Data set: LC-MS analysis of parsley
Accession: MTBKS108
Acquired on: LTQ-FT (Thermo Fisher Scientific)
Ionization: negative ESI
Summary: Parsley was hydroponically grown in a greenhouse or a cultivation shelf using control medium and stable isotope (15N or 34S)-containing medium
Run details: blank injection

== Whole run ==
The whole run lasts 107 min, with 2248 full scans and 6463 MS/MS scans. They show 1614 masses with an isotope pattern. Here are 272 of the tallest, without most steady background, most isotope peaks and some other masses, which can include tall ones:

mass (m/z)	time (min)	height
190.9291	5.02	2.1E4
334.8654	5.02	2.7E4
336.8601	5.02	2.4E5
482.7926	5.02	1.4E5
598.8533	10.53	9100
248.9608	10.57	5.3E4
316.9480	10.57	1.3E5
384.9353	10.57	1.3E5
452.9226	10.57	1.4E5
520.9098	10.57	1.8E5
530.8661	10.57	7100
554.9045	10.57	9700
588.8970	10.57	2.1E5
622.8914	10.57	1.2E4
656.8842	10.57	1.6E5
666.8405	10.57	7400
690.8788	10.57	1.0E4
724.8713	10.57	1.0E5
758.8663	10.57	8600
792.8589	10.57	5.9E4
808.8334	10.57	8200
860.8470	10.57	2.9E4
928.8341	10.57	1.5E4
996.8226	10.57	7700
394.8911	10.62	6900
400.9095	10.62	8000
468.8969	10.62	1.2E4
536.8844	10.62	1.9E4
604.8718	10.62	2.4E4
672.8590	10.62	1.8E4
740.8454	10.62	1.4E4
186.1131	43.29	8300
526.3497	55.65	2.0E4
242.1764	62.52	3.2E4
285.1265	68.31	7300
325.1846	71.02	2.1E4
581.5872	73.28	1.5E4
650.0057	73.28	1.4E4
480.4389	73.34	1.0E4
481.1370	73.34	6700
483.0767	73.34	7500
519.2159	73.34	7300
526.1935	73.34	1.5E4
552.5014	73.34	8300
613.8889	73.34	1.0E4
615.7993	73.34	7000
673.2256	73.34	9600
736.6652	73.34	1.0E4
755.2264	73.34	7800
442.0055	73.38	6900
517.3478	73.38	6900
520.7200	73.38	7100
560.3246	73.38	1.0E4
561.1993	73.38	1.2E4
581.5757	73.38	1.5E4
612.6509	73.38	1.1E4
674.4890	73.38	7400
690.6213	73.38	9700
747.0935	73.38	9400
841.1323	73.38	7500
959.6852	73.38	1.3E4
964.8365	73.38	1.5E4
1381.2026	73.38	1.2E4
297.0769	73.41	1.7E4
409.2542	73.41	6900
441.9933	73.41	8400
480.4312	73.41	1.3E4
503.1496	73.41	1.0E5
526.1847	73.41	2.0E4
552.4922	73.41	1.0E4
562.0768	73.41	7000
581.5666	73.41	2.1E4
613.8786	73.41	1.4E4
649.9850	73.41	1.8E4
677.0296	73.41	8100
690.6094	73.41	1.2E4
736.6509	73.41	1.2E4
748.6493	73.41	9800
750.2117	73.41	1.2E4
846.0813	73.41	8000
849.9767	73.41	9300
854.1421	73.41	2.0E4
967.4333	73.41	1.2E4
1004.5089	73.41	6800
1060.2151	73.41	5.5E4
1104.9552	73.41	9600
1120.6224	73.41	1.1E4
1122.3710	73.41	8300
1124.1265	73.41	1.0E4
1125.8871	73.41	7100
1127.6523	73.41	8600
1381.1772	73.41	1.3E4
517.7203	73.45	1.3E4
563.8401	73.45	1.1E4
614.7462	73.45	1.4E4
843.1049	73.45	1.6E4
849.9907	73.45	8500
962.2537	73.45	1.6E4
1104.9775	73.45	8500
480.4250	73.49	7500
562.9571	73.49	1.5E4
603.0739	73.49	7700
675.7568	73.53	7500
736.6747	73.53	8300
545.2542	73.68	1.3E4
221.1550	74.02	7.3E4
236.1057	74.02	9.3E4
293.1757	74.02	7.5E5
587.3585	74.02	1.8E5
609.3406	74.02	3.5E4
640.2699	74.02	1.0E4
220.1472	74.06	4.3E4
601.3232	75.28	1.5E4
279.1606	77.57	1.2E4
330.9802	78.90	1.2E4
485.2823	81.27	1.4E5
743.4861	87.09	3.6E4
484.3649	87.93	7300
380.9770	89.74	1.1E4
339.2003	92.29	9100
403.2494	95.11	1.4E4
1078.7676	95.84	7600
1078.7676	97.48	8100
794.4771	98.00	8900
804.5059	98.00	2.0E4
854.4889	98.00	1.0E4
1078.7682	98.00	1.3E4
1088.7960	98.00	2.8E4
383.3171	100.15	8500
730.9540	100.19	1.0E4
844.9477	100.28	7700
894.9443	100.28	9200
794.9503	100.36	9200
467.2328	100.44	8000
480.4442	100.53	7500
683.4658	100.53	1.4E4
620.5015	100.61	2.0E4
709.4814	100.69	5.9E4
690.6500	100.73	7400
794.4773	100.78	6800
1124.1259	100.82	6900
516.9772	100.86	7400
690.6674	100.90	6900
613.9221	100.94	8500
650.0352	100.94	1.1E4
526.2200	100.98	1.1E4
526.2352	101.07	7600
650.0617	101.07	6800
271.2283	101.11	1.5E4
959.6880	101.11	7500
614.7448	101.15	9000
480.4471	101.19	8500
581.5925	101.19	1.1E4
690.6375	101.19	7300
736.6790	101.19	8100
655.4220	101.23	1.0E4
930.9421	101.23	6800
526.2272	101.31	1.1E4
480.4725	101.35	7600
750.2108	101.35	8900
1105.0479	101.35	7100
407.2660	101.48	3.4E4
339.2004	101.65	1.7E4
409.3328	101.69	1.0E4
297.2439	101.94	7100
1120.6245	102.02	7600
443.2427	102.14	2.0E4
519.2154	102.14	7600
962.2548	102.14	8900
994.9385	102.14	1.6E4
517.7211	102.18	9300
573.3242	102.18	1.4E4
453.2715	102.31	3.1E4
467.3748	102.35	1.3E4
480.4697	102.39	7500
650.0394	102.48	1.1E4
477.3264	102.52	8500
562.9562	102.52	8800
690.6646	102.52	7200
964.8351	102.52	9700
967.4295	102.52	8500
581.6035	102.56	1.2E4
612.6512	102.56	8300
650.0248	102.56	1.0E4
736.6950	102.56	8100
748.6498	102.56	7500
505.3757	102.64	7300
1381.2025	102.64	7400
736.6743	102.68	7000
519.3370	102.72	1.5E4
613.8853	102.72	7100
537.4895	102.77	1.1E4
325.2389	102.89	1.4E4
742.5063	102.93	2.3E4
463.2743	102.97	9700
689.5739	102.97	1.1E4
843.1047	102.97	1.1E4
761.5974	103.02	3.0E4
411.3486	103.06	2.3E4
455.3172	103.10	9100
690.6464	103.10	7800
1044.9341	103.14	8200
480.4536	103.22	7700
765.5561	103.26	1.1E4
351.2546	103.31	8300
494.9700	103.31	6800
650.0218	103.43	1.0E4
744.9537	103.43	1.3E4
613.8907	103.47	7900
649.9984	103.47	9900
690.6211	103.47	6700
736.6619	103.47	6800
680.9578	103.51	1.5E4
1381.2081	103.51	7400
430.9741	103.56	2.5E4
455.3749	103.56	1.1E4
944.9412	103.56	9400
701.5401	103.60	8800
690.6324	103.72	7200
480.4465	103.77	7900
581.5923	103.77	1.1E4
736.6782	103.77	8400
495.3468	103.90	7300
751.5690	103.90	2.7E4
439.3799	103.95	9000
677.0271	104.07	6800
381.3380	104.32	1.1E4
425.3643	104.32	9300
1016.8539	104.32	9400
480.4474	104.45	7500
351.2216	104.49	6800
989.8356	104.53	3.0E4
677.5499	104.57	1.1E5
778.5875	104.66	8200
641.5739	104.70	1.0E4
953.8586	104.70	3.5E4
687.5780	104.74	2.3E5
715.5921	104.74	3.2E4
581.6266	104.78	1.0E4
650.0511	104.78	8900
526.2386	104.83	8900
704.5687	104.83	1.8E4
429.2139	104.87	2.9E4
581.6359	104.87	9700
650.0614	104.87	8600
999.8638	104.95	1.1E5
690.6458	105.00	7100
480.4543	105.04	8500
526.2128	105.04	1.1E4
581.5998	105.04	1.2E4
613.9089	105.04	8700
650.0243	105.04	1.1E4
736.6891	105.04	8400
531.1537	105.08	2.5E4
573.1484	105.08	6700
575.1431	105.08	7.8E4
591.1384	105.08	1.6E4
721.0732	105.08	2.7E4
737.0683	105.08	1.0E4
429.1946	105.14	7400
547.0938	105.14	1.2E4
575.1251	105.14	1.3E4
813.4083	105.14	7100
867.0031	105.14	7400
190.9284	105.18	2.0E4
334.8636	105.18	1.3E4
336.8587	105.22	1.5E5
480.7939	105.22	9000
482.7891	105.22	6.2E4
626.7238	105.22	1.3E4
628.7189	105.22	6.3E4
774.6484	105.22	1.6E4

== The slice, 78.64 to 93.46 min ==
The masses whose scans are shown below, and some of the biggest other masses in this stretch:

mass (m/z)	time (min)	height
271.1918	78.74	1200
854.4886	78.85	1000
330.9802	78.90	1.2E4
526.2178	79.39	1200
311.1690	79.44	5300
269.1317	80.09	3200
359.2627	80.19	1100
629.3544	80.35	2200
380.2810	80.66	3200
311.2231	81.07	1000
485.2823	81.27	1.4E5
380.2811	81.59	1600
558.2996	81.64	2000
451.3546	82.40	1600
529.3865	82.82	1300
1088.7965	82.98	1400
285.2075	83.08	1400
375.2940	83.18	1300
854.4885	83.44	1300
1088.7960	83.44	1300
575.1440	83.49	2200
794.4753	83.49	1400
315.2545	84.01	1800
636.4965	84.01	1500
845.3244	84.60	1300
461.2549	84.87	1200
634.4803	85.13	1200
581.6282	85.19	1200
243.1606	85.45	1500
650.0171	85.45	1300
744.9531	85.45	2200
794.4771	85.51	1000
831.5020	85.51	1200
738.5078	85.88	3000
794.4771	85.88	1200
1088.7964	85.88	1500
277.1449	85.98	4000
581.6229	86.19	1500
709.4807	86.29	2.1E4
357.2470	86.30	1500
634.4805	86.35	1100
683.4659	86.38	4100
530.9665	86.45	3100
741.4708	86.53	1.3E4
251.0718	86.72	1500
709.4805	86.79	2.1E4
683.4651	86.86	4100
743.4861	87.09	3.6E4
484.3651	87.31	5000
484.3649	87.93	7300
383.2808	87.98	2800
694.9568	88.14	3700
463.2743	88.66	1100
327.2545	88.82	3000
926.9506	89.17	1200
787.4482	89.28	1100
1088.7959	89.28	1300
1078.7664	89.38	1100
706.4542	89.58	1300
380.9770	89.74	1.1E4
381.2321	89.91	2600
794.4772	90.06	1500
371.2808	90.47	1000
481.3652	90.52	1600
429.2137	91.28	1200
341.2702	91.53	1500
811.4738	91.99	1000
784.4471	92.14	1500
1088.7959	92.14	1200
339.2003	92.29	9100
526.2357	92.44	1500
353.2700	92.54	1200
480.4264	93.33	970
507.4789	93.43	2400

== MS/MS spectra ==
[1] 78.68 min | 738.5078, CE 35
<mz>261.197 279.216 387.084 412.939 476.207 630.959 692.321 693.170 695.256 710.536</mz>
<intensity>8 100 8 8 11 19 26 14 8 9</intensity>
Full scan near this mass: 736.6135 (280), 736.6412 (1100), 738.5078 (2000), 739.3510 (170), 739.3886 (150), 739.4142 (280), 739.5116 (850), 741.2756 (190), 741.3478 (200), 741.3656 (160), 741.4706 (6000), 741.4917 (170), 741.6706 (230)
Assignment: Ion formula probably C41H73NO8P-.

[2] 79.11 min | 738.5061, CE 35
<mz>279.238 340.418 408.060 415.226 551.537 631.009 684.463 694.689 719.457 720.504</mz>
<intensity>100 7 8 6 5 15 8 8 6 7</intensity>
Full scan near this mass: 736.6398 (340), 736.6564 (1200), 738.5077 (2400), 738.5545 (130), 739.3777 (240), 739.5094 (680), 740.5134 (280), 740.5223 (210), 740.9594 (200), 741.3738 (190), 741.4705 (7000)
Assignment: Ion formula probably C41H73NO8P-. Much of the strong signal is not assigned to this ion.

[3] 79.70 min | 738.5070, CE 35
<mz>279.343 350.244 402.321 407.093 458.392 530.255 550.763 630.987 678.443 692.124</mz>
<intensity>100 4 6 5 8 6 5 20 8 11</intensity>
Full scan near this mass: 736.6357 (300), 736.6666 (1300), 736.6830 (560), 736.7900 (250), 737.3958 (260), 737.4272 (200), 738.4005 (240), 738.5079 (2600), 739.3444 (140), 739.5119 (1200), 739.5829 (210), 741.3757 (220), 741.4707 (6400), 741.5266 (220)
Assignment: Ion formula probably C41H73NO8P-. Much of the strong signal is not assigned to this ion.

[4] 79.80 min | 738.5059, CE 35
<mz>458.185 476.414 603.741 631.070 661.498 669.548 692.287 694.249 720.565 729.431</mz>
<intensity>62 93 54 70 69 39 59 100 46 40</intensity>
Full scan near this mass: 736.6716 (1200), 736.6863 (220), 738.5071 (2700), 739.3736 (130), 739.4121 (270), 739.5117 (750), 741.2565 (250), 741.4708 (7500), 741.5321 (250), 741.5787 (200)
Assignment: Ion formula probably C41H73NO8P-. This scan alone may not settle the call. Much of the strong signal is not assigned to this ion.

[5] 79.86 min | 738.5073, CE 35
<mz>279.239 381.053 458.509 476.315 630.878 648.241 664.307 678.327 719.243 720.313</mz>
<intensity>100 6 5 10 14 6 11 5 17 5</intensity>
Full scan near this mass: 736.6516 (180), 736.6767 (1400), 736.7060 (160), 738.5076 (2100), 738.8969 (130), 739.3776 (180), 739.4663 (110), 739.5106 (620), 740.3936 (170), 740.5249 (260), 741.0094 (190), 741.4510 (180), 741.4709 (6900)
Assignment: Ion formula probably C41H73NO8P-. Much of the strong signal is not assigned to this ion.

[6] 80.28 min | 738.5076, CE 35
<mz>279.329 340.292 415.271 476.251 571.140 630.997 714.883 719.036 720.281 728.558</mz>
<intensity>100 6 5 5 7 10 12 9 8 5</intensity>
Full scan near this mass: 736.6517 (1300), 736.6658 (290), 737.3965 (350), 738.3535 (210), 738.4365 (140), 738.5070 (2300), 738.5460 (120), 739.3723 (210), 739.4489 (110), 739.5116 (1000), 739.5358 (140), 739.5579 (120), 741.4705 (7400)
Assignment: Ion formula probably C41H73NO8P-. Much of the strong signal is not assigned to this ion.

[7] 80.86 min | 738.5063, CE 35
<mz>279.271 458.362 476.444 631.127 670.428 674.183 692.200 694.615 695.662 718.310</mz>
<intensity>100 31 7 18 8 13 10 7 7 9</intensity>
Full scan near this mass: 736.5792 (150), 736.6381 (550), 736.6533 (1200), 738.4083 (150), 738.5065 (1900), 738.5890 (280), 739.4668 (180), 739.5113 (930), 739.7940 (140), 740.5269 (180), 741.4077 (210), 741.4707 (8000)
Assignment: Candidate ion formulas, none certain: C41H73NO8P- 0.28. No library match.

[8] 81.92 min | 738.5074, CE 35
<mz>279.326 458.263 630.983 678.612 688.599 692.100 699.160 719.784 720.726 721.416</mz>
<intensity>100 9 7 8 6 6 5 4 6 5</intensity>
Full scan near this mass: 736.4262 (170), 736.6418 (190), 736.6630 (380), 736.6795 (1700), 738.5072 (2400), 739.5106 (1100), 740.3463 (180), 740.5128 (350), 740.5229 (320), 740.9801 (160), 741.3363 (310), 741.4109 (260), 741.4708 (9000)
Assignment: Ion formula probably C41H73NO8P-. Much of the strong signal is not assigned to this ion.

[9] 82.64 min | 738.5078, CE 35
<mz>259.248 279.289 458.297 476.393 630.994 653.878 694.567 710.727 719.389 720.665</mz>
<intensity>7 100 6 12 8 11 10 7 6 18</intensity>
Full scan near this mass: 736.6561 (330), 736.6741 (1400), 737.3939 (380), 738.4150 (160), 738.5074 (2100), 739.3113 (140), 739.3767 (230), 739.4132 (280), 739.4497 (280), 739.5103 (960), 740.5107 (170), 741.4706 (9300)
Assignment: Ion formula probably C41H73NO8P-. Much of the strong signal is not assigned to this ion.

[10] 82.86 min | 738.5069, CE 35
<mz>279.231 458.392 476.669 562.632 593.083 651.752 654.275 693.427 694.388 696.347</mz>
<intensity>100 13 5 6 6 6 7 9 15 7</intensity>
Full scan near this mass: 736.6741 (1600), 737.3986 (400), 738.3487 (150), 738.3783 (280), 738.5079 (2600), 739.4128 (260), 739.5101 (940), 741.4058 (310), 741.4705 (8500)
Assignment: Ion formula probably C41H73NO8P-.

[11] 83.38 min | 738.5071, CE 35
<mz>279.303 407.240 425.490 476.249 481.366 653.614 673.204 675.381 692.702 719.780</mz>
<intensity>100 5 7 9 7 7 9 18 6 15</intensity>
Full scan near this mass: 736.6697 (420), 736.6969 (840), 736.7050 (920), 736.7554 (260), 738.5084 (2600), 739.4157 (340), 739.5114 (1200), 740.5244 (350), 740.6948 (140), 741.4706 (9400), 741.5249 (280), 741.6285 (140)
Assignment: Ion formula probably C41H73NO8P-.

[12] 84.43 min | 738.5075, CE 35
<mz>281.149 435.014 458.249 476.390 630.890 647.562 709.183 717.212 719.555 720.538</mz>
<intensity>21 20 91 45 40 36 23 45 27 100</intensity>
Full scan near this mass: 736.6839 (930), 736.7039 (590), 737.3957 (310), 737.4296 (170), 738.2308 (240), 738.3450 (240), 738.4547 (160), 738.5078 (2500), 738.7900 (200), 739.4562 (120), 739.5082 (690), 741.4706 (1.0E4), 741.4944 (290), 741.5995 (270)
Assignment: Ion formula probably C41H73NO8P-. Much of the strong signal is not assigned to this ion.

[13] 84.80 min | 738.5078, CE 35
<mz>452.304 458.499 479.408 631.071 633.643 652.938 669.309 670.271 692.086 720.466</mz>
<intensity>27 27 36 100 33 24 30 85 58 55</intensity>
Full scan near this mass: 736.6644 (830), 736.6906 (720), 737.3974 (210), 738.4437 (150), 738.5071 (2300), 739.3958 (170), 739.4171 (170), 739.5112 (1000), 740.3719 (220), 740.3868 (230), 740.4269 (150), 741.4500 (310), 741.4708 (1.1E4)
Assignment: Ion formula probably C41H73NO8P-. Much of the strong signal is not assigned to this ion.

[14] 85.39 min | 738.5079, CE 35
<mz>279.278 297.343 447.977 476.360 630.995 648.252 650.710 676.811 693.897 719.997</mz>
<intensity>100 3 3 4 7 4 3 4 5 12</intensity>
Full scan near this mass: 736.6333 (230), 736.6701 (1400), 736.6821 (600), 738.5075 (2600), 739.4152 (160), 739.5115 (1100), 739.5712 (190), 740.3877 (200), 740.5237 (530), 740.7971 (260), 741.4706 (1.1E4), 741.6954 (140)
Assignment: Ion formula probably C41H73NO8P-. Much of the strong signal is not assigned to this ion.

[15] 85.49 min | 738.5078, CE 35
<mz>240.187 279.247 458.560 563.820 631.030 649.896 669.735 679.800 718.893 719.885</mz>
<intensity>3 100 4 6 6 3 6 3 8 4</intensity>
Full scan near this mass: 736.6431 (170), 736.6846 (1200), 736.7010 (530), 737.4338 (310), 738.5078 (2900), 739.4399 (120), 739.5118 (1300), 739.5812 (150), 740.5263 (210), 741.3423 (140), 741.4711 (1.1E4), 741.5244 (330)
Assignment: Ion formula probably C41H73NO8P-.

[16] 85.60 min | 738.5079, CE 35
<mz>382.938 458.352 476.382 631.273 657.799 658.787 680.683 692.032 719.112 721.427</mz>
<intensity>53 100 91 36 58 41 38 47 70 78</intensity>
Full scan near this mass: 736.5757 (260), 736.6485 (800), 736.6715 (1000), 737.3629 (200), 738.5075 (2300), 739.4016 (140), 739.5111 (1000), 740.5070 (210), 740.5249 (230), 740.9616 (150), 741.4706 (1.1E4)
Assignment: Ion formula probably C41H73NO8P-. Much of the strong signal is not assigned to this ion.

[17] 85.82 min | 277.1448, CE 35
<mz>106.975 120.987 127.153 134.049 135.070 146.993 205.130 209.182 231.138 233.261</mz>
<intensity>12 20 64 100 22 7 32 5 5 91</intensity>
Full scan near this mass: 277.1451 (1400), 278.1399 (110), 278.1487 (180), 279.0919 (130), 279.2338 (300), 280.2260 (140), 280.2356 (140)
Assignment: Ion formula probably C16H21O4-. This scan alone may not settle the call. Much of the strong signal is not assigned to this ion.

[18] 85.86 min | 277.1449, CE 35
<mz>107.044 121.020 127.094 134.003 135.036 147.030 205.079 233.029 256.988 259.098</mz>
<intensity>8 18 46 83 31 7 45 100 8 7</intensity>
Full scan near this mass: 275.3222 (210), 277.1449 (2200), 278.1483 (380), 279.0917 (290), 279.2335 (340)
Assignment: Ion formula probably C16H21O4-. This scan alone may not settle the call. Much of the strong signal is not assigned to this ion.

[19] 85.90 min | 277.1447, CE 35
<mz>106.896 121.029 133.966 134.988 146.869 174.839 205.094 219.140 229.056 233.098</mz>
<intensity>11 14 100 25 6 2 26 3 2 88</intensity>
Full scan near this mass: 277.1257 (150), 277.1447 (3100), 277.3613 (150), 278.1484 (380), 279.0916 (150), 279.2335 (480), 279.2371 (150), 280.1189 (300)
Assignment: Ion formula probably C16H21O4-. This scan alone may not settle the call. Much of the strong signal is not assigned to this ion.

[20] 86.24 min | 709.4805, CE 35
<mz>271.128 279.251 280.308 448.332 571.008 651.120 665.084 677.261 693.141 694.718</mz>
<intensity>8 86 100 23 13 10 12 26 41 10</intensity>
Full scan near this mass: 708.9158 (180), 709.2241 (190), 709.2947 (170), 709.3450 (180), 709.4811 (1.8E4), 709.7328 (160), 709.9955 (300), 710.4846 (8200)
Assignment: Ion formula probably C40H70O8P-. This scan alone may not settle the call. Much of the strong signal is not assigned to this ion.

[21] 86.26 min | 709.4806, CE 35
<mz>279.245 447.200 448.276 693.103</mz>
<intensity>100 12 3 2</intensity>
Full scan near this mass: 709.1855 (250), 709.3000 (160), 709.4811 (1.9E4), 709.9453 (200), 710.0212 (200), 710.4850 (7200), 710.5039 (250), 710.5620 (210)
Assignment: Tentatively CCCCCC=CCC=CCCCCCCCC(=O)OCC(COP(=O)(O)OC)OC(=O)CCCCCCCC=CCC=CCCCCC or a related isomer (C40H71O8P, [M-H]-). This scan alone may not settle the call.

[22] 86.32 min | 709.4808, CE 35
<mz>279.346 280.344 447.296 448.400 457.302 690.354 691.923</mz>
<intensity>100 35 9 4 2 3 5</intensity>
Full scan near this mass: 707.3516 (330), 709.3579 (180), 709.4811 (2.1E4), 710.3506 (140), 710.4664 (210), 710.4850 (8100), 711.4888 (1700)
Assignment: Ion formula probably C40H70O8P-. This scan alone may not settle the call. Much of the strong signal is not assigned to this ion.

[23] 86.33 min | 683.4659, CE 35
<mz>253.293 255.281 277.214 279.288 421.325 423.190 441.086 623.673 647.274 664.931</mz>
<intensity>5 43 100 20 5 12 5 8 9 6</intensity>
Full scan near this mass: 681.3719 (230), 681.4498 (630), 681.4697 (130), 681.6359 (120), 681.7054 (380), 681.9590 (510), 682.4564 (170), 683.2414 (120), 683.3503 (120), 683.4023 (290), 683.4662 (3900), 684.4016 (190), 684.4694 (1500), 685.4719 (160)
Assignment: Ion formula probably C38H68O8P-. Much of the strong signal is not assigned to this ion.

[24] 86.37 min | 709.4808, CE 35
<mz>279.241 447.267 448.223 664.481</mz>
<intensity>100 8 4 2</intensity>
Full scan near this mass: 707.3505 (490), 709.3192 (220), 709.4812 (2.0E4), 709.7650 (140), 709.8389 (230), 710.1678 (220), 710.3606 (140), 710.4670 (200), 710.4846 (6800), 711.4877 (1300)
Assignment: Ion formula probably C40H70O8P-. This scan alone may not settle the call. Much of the strong signal is not assigned to this ion.

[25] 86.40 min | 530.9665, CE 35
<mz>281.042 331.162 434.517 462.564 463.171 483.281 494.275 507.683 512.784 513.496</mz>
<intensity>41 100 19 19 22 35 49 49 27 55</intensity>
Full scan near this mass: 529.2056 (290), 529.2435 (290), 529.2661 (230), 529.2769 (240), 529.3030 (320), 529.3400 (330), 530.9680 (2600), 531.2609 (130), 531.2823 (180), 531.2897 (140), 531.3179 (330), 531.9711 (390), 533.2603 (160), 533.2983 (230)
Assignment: Ion formula probably C14H12O20P-. Much of the strong signal is not assigned to this ion.

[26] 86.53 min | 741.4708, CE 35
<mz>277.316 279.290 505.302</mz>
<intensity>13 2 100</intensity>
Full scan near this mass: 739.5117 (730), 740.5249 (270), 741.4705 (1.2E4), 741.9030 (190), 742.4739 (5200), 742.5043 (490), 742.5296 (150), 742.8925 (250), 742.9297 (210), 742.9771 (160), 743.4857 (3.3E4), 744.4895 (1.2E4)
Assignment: Candidate ion formulas, none certain: C40H70O10P- 0.72. Top candidate: [M-H]- of C40H71O10P. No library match.

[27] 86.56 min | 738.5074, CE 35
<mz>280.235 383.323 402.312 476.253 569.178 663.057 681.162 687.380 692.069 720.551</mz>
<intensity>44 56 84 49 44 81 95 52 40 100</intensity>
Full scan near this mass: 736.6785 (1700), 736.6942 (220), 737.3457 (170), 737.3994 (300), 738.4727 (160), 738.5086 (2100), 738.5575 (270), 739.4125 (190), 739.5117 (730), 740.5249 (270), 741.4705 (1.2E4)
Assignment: Ion formula probably C41H73NO8P-. Much of the strong signal is not assigned to this ion.

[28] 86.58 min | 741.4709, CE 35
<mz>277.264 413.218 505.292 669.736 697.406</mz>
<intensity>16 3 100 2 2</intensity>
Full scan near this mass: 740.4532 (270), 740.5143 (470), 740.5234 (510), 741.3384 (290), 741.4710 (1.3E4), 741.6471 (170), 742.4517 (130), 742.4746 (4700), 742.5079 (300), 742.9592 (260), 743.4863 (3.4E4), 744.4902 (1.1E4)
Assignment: Candidate ion formulas, none certain: C42H65N2O9- 0.11. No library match.

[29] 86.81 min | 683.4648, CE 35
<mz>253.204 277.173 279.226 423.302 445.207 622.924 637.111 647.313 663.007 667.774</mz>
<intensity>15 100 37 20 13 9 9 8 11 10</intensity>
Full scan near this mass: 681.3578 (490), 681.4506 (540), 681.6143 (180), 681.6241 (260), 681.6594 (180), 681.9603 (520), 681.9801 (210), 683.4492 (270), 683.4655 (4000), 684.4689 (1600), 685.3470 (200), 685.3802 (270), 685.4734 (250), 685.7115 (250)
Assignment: Ion formula probably C38H68O8P-.

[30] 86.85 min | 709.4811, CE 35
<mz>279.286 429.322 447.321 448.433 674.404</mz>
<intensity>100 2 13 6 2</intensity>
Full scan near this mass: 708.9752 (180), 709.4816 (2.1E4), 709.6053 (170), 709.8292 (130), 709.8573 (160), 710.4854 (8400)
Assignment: Ion formula probably C40H70O8P-. This scan alone may not settle the call. Much of the strong signal is not assigned to this ion.

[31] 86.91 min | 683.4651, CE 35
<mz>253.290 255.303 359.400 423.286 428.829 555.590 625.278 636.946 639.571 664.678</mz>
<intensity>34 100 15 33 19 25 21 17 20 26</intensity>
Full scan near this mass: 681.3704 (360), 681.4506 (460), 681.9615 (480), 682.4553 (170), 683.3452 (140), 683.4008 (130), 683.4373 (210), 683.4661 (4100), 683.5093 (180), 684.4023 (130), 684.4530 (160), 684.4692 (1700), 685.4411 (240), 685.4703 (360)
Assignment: Ion formula probably C38H68O8P-. Much of the strong signal is not assigned to this ion.

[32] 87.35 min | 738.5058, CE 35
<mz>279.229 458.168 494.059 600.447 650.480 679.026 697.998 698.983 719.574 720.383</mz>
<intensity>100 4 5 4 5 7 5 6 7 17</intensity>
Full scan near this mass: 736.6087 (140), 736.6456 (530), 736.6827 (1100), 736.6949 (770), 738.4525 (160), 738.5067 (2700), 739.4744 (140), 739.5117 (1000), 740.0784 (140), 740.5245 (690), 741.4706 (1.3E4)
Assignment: Ion formula probably C41H73NO8P-. Much of the strong signal is not assigned to this ion.

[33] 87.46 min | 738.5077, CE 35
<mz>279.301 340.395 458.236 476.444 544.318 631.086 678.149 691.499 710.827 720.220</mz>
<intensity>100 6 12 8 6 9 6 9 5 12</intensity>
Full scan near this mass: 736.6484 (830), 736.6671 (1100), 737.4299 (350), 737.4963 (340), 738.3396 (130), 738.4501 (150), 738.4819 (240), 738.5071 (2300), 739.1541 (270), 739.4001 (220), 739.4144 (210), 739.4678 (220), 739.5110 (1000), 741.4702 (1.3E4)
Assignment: Ion formula probably C41H73NO8P-. Much of the strong signal is not assigned to this ion.

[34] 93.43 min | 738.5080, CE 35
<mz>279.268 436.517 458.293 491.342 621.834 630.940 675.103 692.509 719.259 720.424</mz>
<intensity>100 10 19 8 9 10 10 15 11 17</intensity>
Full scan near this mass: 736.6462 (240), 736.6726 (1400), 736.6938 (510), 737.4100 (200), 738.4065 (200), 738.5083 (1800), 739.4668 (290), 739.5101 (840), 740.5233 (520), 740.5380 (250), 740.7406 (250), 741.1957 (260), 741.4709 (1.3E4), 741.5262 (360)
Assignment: Ion formula probably C41H73NO8P-.

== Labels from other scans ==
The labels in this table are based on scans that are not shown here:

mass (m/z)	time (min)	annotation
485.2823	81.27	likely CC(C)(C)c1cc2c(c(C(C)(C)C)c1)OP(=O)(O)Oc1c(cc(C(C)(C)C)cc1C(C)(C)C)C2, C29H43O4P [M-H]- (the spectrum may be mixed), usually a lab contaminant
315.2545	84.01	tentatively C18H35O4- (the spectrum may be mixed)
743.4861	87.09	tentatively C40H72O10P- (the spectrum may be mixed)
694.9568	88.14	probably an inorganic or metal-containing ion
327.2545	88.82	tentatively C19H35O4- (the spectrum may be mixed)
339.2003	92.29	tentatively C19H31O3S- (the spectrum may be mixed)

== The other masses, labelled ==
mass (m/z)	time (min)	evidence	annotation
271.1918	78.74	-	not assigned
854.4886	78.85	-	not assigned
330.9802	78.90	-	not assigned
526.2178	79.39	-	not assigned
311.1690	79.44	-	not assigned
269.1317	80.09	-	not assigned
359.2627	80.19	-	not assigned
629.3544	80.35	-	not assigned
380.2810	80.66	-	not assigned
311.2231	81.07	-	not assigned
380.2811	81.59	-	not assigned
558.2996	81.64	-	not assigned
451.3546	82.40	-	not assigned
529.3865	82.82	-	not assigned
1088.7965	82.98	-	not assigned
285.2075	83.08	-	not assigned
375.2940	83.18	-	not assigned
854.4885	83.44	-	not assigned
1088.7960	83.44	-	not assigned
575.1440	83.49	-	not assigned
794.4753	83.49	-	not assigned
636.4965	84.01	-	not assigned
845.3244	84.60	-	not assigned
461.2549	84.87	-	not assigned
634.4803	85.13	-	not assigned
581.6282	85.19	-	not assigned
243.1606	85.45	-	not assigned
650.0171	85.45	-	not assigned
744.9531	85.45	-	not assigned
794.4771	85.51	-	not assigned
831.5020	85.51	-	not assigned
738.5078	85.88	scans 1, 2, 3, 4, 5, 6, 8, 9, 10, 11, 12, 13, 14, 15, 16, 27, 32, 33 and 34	tentatively C41H73NO8P-
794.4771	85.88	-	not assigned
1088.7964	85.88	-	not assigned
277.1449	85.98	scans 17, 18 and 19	tentatively C16H21O4- (the spectrum may be mixed)
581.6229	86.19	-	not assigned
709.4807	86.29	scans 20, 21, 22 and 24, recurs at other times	tentatively CCCCCC=CCC=CCCCCCCCC(=O)OCC(COP(=O)(O)OC)OC(=O)CCCCCCCC=CCC=CCCCCC or an isomer, C40H71O8P [M-H]- (perhaps background, or a peak's tail)
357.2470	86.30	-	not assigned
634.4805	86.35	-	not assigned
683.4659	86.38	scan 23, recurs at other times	tentatively C38H68O8P- (the spectrum may be mixed) (perhaps background, or a peak's tail)
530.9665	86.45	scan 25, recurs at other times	tentatively C14H12O20P- (the spectrum may be mixed) (perhaps background, or a peak's tail)
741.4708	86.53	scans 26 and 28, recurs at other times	not assigned (perhaps background, or a peak's tail)
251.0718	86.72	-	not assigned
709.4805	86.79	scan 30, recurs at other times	tentatively C40H70O8P- (the spectrum may be mixed) (perhaps background, or a peak's tail)
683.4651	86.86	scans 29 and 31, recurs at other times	tentatively C38H68O8P- (perhaps background, or a peak's tail)
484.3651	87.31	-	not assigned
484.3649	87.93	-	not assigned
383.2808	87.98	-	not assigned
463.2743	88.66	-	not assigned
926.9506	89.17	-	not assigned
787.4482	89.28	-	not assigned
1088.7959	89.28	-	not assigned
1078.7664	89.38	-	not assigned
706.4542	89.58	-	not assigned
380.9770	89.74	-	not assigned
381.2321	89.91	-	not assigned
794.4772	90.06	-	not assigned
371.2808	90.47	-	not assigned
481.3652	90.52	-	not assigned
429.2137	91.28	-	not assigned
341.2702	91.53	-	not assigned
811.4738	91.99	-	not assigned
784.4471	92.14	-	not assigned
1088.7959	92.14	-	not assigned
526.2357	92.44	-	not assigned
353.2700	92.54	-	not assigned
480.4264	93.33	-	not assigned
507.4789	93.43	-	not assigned